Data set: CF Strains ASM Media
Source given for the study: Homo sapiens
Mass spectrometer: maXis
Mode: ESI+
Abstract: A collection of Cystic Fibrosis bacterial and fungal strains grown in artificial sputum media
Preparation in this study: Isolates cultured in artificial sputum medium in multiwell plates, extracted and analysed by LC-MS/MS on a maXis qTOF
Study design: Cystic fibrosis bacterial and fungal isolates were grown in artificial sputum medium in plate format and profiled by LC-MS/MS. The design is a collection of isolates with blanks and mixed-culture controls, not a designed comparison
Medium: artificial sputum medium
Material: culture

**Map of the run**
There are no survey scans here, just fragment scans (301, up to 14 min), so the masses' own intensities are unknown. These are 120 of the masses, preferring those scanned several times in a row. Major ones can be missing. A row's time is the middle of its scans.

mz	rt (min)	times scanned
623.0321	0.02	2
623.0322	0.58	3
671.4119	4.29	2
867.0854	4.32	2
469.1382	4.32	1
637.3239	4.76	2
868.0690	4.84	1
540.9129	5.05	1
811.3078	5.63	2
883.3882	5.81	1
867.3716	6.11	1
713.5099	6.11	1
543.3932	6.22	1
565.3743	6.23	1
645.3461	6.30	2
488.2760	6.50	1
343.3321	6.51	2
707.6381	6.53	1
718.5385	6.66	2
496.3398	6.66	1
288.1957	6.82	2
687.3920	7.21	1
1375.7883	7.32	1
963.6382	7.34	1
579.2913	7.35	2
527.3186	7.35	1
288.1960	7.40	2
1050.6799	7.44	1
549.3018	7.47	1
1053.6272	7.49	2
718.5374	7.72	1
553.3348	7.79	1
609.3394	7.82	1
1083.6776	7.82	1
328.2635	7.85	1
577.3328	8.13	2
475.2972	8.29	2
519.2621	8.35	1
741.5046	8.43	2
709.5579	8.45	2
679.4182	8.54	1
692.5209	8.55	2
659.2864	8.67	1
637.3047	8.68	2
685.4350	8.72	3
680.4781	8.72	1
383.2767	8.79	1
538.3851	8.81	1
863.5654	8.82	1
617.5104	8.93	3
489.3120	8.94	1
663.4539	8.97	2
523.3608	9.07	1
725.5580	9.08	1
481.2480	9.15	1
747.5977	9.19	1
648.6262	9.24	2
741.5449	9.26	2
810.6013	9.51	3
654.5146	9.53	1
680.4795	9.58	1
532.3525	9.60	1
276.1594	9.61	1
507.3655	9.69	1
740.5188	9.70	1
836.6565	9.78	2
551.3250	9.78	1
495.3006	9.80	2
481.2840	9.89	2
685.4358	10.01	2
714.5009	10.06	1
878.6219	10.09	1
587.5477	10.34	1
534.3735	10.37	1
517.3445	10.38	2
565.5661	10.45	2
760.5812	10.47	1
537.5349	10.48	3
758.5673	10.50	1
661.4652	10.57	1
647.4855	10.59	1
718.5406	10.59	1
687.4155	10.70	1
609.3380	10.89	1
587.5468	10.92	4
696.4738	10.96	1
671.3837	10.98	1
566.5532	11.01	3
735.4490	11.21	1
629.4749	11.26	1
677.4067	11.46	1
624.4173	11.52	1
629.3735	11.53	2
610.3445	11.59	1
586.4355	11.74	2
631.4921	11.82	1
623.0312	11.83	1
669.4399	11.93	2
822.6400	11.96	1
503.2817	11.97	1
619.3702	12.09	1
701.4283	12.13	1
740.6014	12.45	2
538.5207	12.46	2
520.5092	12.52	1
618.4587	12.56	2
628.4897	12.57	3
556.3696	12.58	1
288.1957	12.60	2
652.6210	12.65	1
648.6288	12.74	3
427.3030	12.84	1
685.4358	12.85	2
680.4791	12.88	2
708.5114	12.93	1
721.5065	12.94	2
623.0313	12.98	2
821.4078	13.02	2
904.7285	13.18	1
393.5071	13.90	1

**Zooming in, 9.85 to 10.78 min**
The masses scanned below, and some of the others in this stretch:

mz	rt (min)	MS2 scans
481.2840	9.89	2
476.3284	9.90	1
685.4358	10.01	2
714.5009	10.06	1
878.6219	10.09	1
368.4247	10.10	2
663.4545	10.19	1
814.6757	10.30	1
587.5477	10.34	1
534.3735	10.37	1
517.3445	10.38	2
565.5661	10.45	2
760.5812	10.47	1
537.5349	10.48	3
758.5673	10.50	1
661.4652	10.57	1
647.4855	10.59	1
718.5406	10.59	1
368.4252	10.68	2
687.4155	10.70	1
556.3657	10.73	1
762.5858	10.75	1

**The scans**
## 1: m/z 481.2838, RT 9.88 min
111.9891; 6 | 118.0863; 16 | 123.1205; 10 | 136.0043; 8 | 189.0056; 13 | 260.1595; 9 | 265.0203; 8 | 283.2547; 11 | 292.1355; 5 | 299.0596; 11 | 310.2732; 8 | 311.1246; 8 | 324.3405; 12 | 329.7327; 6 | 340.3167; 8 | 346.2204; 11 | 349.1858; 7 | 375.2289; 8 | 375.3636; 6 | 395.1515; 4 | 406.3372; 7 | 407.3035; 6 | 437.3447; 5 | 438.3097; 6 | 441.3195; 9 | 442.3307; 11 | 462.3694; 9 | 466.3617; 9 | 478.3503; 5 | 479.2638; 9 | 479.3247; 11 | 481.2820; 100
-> Ion formula C28H43NaO3P+; adduct and structure open. Another ion of the same compound would help confirm this.

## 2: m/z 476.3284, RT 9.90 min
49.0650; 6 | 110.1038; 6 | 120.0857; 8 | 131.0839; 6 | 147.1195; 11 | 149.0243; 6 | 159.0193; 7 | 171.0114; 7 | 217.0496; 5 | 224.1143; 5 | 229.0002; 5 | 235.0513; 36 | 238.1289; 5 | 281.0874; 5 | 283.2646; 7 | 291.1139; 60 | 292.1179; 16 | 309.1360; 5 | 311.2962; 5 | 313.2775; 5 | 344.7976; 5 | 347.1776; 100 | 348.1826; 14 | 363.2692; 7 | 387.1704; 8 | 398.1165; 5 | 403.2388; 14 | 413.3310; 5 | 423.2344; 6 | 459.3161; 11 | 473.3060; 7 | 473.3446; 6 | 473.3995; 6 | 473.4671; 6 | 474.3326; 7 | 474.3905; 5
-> Likely formula C28H43O3P ([M+NH4]+, ion C28H47NO3P+). Class: Benzene and substituted derivatives.
Annotated peaks: m/z 159.0193 C6H8O3P+; m/z 235.0513 C12H12O3P+; m/z 291.1139 C16H20O3P+; m/z 347.1776 C20H28O3P+; m/z 403.2388 C24H36O3P+ (loss of C4H11N)
Possible structures for C28H43O3P [M+NH4]+ (probability): 0.41 bis(2,4-ditert-butylphenyl) hydrogen phosphite, CC(C)(C)c1ccc(OP(O)Oc2ccc(C(C)(C)C)cc2C(C)(C)C)c(C(C)(C)C)c1; 0.59 not listed

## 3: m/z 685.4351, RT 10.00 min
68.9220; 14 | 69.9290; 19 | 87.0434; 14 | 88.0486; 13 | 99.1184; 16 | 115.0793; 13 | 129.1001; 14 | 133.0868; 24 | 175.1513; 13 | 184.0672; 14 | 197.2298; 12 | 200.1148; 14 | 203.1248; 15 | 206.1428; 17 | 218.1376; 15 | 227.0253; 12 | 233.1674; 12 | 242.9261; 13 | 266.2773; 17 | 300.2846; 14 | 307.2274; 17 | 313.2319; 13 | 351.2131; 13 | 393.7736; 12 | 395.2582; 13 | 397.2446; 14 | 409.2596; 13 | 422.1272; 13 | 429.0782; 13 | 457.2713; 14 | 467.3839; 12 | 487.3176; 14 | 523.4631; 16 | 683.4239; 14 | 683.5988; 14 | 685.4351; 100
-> Best ion formula, uncertain: C42H63NaO4P+. Another ion of the same compound would help confirm this.

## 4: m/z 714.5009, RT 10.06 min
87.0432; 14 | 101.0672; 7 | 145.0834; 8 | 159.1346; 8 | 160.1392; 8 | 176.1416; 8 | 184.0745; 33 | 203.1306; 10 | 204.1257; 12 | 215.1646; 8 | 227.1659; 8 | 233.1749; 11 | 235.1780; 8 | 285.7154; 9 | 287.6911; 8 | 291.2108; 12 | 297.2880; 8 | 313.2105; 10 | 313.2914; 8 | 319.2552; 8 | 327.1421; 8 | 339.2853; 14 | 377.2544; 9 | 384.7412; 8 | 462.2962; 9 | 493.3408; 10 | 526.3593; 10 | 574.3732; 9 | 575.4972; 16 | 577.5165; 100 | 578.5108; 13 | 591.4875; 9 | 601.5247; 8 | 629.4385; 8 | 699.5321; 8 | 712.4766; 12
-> A weak lead: PE 32:0, C37H74NO8P, [M+Na]+. Another ion of the same compound would help confirm this.
Annotated peaks: m/z 87.0432 C4H7O2+; m/z 176.1416 C10H19NNa+; m/z 215.1646 C12H23O3+; m/z 227.1659 C13H23O3+; m/z 233.1749 C12H25O4+; m/z 313.2914 C23H37+; m/z 339.2853 C19H40NaO3+; m/z 493.3408 C27H51NaO4P+; m/z 526.3593 C27H54NNaO5P+; m/z 577.5165 C35H70NaO4+

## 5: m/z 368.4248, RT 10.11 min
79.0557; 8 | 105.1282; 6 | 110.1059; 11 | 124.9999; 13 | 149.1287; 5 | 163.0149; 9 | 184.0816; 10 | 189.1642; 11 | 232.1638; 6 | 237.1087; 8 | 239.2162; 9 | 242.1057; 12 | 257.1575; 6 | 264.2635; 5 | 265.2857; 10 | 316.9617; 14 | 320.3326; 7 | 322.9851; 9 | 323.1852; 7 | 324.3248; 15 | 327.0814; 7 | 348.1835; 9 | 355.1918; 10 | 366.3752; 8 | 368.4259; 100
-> Best ion formula, uncertain: C25H54N+. A better scan would help confirm this.

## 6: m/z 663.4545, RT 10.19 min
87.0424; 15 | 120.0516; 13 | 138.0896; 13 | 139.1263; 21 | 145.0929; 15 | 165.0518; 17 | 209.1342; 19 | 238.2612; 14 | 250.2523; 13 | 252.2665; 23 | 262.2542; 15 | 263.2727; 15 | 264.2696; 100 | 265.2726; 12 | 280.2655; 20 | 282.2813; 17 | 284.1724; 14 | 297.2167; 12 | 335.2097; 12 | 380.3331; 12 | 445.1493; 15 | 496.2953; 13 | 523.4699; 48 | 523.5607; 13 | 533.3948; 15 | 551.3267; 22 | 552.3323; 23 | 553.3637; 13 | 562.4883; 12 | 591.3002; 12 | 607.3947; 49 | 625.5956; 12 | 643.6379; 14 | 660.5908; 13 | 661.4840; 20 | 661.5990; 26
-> Ion formula C42H64O4P+; adduct and structure open. A better scan would help confirm this. Some main peaks are unassigned, so the spectrum may be mixed.

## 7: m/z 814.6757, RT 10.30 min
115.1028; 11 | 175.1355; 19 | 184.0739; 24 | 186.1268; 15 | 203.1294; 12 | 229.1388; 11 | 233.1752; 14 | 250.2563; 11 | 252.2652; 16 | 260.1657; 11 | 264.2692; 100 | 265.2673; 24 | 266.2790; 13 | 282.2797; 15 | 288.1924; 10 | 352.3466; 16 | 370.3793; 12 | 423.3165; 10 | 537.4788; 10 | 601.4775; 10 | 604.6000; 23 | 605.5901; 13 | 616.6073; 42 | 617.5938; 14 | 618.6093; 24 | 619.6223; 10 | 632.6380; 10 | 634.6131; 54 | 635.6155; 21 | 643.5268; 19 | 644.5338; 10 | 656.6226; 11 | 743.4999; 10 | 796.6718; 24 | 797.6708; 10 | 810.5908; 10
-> Likely the lipid HexCer 41:1;O3 (C47H91NO9, [M+H]+).
Annotated peaks: m/z 186.1268 C13H16N+; m/z 203.1294 C10H19O4+; m/z 233.1752 C12H25O4+; m/z 260.1657 C16H22NO2+; m/z 264.2692 C18H34N+; m/z 282.2797 C18H36NO+; m/z 604.6000 C40H78NO2+; m/z 605.5901 C40H77O3+; m/z 616.6073 C41H78NO2+; m/z 619.6223 C45H79+; m/z 632.6380 C42H82NO2+; m/z 634.6131 C41H80NO3+; m/z 656.6226 C40H82NO5+; m/z 796.6718 C47H90NO8+ (loss of H2O)

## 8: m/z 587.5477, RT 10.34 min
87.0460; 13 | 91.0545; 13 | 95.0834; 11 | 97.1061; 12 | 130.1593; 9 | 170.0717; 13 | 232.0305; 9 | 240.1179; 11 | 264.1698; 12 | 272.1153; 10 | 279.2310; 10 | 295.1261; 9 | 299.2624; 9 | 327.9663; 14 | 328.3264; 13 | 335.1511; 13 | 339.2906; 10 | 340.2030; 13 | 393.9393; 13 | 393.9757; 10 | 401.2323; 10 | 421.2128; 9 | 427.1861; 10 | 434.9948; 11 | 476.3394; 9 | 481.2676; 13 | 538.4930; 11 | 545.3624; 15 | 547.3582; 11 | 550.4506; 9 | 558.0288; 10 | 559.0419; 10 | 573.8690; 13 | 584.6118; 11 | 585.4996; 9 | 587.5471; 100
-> Ion formula C36H72N2NaO2+; adduct and structure open. Another ion of the same compound would help confirm this. Some main peaks are unassigned, so the spectrum may be mixed.

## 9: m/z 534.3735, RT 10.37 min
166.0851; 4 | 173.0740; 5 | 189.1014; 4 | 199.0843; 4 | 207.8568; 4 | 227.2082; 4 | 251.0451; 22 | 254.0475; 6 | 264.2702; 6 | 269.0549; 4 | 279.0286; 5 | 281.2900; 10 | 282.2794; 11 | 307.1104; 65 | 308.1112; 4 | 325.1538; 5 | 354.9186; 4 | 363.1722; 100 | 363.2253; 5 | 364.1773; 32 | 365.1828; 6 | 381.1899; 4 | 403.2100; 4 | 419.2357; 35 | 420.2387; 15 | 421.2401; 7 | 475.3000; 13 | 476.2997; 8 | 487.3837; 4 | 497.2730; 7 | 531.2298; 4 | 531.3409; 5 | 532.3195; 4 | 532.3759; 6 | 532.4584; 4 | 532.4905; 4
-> Likely formula C31H49O4P ([M+NH4]+, ion C31H53NO4P+).
Annotated peaks: m/z 251.0451 C12H12O4P+; m/z 264.2702 C18H34N+; m/z 282.2794 C18H36NO+; m/z 307.1104 C16H20O4P+; m/z 325.1538 C17H26O4P+; m/z 363.1722 C20H28O4P+; m/z 419.2357 C24H36O4P+; m/z 475.3000 C28H44O4P+ (loss of C3H9N)
Possible structures for C31H49O4P [M+NH4]+ (probability): 0.09 CC(C)OP(=O)(Oc1ccc(C(C)(C)C)cc1C(C)(C)C)Oc1ccc(C(C)(C)C)cc1C(C)(C)C (in silico); 0.07 CCCOP(=O)(Oc1ccc(C(C)(C)C)cc1C(C)(C)C)Oc1ccc(C(C)(C)C)cc1C(C)(C)C (in silico); 0.84 not listed

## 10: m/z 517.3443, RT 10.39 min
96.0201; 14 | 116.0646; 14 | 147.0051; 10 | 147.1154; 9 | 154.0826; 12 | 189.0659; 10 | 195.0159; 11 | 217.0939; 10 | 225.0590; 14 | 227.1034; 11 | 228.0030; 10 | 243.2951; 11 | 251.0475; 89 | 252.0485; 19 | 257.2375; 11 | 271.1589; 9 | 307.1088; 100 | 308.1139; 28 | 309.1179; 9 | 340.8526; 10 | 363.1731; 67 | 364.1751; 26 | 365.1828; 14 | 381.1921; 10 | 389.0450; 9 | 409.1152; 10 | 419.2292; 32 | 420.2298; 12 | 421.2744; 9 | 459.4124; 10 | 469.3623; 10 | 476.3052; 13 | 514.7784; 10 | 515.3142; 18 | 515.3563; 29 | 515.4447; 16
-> Appears at about the same time as scan 9, and the two masses fit one molecule, C31H49O4P, as [M+NH4]+ there and [M+H]+ here. That would make the ion C31H50O4P+.

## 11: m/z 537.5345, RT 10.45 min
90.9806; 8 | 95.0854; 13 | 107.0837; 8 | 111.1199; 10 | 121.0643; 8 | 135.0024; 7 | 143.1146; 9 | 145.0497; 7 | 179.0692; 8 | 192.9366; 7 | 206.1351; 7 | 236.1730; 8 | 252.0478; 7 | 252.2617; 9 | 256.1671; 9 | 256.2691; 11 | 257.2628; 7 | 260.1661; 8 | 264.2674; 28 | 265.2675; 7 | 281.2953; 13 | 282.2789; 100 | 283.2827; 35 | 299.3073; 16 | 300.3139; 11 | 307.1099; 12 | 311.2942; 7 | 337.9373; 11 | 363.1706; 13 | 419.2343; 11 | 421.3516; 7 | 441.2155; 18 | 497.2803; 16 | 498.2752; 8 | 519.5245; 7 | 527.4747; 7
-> Best ion formula, uncertain: C34H69N2O2+.
Annotated peaks: m/z 95.0854 C7H11+; m/z 121.0643 C8H9O+; m/z 264.2674 C18H34N+; m/z 281.2953 C18H37N2+; m/z 282.2789 C18H36NO+; m/z 299.3073 C18H39N2O+; m/z 311.2942 C20H39O2+; m/z 519.5245 C34H67N2O+ (loss of H2O)
Possible structures for C34H68N2O2 [M+H]+ (probability): 0.20 N-[2-(hexadecanoylamino)ethyl]hexadecanamide, CCCCCCCCCCCCCCCC(=O)NCCNC(=O)CCCCCCCCCCCCCCC; 0.05 2-hexyl-N-[2-(2-hexyldecanoylamino)ethyl]decanamide, CCCCCCCCC(CCCCCC)C(=O)NCCNC(=O)C(CCCCCC)CCCCCCCC; 0.75 not listed

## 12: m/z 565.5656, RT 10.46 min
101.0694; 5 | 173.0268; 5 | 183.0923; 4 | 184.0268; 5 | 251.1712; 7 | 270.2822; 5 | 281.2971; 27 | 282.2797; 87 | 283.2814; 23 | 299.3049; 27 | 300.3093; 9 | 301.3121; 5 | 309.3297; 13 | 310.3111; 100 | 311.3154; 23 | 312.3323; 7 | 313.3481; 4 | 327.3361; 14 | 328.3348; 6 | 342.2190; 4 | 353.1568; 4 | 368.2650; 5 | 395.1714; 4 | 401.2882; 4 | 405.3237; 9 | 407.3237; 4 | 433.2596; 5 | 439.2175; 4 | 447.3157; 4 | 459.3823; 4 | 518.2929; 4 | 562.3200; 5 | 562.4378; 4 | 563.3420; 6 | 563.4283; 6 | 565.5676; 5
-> [M+H]+ of C36H72N2O2; a weak lead is N-[2-(hexadecanoylamino)ethyl]octadecanamide, CCCCCCCCCCCCCCCCCC(=O)NCCNC(=O)CCCCCCCCCCCCCCC or something close to it. A better scan would help confirm this.
Annotated peaks: m/z 281.2971 C18H37N2+; m/z 282.2797 C18H36NO+; m/z 299.3049 C18H39N2O+; m/z 310.3111 C20H40NO+; m/z 313.3481 C21H45O+; m/z 327.3361 C20H43N2O+; m/z 565.5676 precursor

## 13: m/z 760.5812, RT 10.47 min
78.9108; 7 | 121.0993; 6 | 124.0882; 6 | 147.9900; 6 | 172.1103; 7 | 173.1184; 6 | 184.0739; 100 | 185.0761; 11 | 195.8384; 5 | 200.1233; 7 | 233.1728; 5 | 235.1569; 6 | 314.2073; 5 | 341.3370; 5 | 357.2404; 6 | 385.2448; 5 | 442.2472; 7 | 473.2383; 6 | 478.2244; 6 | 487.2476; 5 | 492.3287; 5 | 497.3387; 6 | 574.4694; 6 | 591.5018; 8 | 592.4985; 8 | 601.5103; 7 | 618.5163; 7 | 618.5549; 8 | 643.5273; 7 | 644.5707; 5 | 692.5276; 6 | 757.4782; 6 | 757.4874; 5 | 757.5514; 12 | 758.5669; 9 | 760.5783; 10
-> Likely the lipid PC 34:1 (C42H82NO8P, [M+H]+).
Annotated peaks: m/z 173.1184 C9H17O3+; m/z 184.0739 C5H15NO4P+; m/z 314.2073 C13H33NO5P+; m/z 618.5549 C36H77NO4P+; m/z 643.5273 C41H71O5+; m/z 644.5707 C38H79NO4P+; m/z 692.5276 C37H75NO8P+ (loss of C5H8); m/z 760.5783 precursor

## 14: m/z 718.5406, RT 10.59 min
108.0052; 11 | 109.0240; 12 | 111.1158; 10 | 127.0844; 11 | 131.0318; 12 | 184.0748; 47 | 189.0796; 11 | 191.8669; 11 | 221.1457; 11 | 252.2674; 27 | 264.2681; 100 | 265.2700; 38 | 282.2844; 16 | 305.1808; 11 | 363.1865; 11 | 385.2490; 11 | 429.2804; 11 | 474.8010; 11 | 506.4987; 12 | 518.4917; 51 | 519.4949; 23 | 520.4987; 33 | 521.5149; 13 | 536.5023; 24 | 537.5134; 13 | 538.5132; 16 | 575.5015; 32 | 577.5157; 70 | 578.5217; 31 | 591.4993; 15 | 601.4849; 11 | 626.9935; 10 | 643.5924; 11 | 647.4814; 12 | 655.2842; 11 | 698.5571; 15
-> Best ion formula, uncertain: C39H77NO8P+. Class: Glycerophospholipids.
Annotated peaks: m/z 111.1158 C8H15+; m/z 252.2674 C17H34N+; m/z 264.2681 C18H34N+; m/z 385.2490 C21H38O4P+; m/z 518.4917 C34H64NO2+; m/z 536.5023 C34H66NO3+; m/z 575.5015 C37H67O4+; m/z 577.5157 C37H69O4+; m/z 591.4993 C37H67O5+; m/z 601.4849 C38H65O5+; m/z 647.4814 C39H68O5P+

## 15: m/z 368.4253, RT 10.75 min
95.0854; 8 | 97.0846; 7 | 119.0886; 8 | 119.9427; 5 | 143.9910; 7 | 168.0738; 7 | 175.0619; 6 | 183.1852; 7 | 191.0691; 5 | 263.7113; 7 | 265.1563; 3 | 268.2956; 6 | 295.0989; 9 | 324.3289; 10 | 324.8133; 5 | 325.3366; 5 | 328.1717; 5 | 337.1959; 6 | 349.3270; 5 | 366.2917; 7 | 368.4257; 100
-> Best ion formula, uncertain: C25H54N+. A better scan would help confirm this.

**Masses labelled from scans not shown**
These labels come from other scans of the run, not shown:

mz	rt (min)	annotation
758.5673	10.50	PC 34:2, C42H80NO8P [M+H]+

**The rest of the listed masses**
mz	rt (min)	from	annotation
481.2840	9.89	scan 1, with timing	probably [M+Na]+ of the molecule that gives 476.3284 (C28H43O3P)
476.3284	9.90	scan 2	probably C28H43O3P [M+NH4]+
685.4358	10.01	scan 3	tentatively C42H63NaO4P+
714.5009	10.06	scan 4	tentatively PE 32:0, C37H74NO8P [M+Na]+
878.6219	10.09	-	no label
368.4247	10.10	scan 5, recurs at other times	tentatively C25H54N+ (perhaps background, or a peak's tail)
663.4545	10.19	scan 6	probably C42H64O4P+ (the spectrum may be mixed)
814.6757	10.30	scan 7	likely HexCer 41:1;O3, C47H91NO9 [M+H]+
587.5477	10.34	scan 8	probably C36H72N2NaO2+ (the spectrum may be mixed)
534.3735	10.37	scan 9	probably C31H49O4P [M+NH4]+
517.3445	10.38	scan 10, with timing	probably [M+H]+ of the molecule that gives 534.3735 (C31H49O4P)
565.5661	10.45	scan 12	tentatively N-[2-(hexadecanoylamino)ethyl]octadecanamide or an isomer, C36H72N2O2 [M+H]+, usually a lab contaminant
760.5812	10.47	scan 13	likely PC 34:1, C42H82NO8P [M+H]+
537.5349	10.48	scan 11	tentatively C34H69N2O2+
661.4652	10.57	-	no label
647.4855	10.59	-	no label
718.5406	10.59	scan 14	tentatively C39H77NO8P+
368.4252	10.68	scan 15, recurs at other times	tentatively C25H54N+ (perhaps background, or a peak's tail)
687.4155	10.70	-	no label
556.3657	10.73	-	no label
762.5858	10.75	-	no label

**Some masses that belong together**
- At 9.90 min, 2 masses probably come from one molecule, C28H43O3P: 476.3284 [M+NH4]+ and 481.2840 [M+Na]+.
- At 10.37 min, 2 masses probably come from one molecule, C31H49O4P: 534.3735 [M+NH4]+ and 517.3445 [M+H]+.